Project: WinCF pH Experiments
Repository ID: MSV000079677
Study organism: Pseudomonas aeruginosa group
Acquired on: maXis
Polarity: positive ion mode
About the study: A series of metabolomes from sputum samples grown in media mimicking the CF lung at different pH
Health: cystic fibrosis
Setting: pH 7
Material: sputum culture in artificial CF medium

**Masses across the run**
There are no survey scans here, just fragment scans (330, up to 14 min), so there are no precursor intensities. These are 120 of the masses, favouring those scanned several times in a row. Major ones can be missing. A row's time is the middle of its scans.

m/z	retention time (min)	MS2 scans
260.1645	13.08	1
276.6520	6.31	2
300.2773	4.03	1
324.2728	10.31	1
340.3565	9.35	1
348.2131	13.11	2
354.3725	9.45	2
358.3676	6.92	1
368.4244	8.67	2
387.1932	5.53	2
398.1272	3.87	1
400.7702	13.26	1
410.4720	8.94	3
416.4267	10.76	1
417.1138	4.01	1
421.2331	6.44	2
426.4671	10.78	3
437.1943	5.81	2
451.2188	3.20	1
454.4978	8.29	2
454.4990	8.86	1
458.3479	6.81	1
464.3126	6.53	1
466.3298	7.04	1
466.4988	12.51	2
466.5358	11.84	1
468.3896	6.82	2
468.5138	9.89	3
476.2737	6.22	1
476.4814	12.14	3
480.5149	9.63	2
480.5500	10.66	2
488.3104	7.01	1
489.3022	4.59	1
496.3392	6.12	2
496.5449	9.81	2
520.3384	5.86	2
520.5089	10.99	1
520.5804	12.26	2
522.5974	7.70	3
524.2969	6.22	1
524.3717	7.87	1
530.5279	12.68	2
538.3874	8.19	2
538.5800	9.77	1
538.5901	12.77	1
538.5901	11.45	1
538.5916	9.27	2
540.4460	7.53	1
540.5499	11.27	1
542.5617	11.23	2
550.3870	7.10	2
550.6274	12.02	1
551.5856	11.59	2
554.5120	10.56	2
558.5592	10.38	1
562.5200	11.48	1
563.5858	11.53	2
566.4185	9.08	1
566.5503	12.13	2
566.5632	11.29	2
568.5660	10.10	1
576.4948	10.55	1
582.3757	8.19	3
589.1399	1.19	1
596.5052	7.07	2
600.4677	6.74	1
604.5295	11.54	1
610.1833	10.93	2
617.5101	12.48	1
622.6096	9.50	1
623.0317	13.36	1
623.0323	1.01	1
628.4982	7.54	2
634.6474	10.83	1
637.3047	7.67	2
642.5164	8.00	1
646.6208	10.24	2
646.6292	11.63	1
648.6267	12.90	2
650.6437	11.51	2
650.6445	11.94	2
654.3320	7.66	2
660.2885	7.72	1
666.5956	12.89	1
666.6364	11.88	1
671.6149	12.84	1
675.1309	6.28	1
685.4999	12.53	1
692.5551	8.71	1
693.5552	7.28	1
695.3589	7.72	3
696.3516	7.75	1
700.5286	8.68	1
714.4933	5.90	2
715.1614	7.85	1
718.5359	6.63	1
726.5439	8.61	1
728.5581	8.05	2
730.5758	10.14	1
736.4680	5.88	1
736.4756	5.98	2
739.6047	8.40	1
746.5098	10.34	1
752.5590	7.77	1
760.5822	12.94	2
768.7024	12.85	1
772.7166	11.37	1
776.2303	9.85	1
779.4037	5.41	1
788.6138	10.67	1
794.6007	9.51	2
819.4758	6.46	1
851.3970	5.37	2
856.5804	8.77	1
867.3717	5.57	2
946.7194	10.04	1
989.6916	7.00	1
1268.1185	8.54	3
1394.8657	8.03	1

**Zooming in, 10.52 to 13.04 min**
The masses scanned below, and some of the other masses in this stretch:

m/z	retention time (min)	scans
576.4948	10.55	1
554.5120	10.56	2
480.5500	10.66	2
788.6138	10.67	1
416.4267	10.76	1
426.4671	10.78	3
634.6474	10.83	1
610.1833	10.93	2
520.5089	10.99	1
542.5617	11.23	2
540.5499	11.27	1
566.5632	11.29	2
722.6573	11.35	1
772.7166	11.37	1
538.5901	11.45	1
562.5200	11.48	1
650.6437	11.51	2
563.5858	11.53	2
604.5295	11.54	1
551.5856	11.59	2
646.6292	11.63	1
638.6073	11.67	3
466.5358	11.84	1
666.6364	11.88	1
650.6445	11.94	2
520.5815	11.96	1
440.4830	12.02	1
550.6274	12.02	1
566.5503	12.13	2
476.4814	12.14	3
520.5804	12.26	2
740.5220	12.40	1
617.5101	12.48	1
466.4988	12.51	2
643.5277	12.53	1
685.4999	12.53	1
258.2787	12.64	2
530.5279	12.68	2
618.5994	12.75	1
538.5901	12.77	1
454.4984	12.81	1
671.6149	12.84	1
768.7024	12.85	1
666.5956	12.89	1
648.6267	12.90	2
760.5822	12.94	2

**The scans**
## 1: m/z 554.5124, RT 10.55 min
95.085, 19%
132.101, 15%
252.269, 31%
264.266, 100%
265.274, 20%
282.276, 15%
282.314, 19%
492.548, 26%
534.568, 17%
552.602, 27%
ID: Composition C34H68NO4+; not identified further. Some main peaks are unassigned, so the spectrum may be mixed.

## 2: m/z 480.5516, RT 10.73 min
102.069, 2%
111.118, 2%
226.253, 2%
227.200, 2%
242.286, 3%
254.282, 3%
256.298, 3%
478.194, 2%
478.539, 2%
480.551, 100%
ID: Best ion formula, uncertain: C33H70N+. This scan alone may not settle the call.

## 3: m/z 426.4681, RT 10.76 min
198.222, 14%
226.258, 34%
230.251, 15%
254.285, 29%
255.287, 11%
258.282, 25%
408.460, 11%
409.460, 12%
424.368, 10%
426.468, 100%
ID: Best ion formula, uncertain: C28H60NO+. This scan alone may not settle the call.

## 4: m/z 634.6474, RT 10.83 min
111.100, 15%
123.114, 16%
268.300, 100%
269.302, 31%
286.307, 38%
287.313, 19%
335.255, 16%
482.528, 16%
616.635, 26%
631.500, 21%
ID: Composition C42H84NO2+; not identified further. Some main peaks are unassigned, so the spectrum may be mixed.

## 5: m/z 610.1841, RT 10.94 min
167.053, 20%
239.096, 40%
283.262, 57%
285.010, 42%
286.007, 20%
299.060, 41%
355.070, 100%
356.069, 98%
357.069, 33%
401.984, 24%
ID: Reads as siloxane background ion. This scan alone may not settle the call.

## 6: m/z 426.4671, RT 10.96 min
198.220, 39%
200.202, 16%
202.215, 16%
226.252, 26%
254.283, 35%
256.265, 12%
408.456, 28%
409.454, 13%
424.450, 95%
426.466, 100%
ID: C28H60NO+; most likely C28H59NO as [M+H]+. No structure assigned.
Peak assignments:
  198.220 = C13H28N+
  200.202 = C12H26NO+
  226.252 = C15H32N+
  254.283 = C17H36N+ loss of C11H24O
  256.265 = C16H34NO+ loss of C12H26
  408.456 = C28H58N+ loss of H2O
  426.466 = C28H60NO+ (precursor)
Structure candidates for C28H59NO [M+H]+, most likely first:
  CCCCCCCCCCCCCCCC[NH+]([O-])CCCCCCCCCCCC (in silico): 0.05
  N,N-di(tetradecyl)hydroxylamine, CCCCCCCCCCCCCCN(O)CCCCCCCCCCCCCC: 0.04
  1-(dodecylamino)hexadecan-2-ol, CCCCCCCCCCCCCCC(O)CNCCCCCCCCCCCC: 0.04
  CCCCCCCCCCCCCCCCCCCCCCCCCCCC[NH2+][O-] (in silico): 0.03
  something else: 0.84

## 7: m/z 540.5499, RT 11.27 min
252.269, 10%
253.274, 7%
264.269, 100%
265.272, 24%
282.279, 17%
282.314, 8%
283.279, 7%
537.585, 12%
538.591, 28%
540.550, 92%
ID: Ranked ion formulas (unconfirmed): C38H70N+, score 0.28.

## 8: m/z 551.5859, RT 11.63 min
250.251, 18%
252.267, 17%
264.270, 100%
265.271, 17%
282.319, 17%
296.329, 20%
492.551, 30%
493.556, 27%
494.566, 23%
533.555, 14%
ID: Ranked ion formulas (unconfirmed): C36H75N2O+, score 0.25.

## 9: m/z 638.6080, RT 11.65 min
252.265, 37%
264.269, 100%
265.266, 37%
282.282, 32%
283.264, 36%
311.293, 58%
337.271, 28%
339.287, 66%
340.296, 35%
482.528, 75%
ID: Best ion formula, uncertain: C40H80NO4+.

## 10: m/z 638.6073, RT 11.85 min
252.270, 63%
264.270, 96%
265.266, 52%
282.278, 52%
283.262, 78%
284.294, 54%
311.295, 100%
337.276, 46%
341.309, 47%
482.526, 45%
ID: Best ion formula, uncertain: C40H80NO4+.

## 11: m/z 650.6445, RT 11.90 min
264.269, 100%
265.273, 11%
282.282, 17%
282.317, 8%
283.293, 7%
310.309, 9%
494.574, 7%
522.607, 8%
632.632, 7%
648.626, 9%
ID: C42H84NO3+; most likely C42H83NO3 as [M+H]+. No structure assigned. Likely class: Sphingolipids.
Peak assignments:
  264.269 = C18H34N+
  310.309 = C20H40NO+
  632.632 = C42H82NO2+ loss of H2O

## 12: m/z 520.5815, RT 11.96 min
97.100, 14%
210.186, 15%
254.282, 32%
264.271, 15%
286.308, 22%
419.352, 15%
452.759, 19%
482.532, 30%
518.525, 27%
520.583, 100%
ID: Best ion formula, uncertain: C36H74N+. This ion alone may not settle the call. Some main peaks are unassigned, so the spectrum may be mixed.

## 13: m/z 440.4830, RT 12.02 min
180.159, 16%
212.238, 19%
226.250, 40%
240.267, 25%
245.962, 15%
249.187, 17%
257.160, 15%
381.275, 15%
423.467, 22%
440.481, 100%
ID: Best ion formula, uncertain: C29H62NO+. Some main peaks are unassigned, so the spectrum may be mixed.

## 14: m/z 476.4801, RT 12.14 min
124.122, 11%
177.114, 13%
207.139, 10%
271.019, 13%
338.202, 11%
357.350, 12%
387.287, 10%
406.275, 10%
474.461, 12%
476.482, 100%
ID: Best ion formula, uncertain: C30H63NNaO+. This ion alone may not settle the call.

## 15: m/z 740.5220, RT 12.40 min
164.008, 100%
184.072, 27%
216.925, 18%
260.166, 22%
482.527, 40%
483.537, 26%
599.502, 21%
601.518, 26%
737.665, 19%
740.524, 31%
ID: Best ion formula, uncertain: C41H75NO8P+.

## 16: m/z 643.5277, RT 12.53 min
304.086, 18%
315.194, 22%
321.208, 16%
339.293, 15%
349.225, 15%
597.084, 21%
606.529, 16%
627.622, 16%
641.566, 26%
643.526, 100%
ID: Best ion formula, uncertain: C39H72NaO5+. This ion alone may not settle the call. Some main peaks are unassigned, so the spectrum may be mixed.

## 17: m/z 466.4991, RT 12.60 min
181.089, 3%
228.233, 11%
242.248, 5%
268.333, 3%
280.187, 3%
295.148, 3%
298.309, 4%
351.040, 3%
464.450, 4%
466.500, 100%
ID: Best ion formula, uncertain: C31H64NO+. This scan alone may not settle the call.

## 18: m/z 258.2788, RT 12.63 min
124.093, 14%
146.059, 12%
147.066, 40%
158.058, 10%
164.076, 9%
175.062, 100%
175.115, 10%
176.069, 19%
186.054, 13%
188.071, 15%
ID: Best ion formula, uncertain: C16H36NO+. Some main peaks are unassigned, so the spectrum may be mixed.

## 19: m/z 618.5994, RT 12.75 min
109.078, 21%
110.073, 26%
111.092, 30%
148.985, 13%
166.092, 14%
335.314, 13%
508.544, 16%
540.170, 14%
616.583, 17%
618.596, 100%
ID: By mass alone: 111.092 C6H11N2+.

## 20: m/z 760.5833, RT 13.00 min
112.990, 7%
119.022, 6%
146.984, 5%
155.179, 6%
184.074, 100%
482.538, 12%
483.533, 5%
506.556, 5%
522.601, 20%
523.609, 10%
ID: Probably PC 34:1, C42H82NO8P, as [M+H]+.
Peak assignments:
  146.984 = C4H4O4P+
  155.179 = C11H23+
  184.074 = C5H15NO4P+

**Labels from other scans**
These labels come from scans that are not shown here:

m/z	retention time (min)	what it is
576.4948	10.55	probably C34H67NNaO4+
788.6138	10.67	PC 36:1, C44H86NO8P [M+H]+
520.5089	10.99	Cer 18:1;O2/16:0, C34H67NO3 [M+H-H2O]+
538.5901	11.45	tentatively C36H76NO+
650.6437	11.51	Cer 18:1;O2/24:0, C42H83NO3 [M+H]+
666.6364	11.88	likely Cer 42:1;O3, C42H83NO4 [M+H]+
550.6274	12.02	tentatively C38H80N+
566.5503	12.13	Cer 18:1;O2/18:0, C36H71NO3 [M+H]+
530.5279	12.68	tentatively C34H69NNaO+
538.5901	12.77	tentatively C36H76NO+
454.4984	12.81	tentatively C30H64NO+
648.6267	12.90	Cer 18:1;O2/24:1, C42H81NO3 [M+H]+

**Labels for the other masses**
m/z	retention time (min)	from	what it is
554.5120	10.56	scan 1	probably C34H68NO4+ (the spectrum may be mixed)
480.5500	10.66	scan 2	tentatively C33H70N+
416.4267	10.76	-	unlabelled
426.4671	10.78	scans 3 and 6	probably C28H59NO [M+H]+
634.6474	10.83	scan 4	probably C42H84NO2+ (the spectrum may be mixed)
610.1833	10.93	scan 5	probably a siloxane background ion
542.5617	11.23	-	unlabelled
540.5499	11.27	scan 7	unlabelled
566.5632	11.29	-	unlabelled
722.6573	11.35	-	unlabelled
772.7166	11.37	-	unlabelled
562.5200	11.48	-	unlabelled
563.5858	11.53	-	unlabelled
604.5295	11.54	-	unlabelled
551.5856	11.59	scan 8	unlabelled
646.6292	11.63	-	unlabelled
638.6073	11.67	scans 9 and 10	tentatively C40H80NO4+
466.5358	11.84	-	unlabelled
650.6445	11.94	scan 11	probably C42H83NO3 [M+H]+
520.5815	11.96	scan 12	tentatively C36H74N+ (the spectrum may be mixed)
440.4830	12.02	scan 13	tentatively C29H62NO+ (the spectrum may be mixed)
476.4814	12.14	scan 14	tentatively C30H63NNaO+
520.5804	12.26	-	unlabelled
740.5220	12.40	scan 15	tentatively C41H75NO8P+
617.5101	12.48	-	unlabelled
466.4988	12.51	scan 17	tentatively C31H64NO+
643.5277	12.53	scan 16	tentatively C39H72NaO5+ (the spectrum may be mixed)
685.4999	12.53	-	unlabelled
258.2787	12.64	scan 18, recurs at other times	tentatively C16H36NO+ (the spectrum may be mixed) (perhaps background, or a peak's tail)
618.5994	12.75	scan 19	unlabelled
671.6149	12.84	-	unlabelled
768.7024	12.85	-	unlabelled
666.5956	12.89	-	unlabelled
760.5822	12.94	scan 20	likely PC 34:1, C42H82NO8P [M+H]+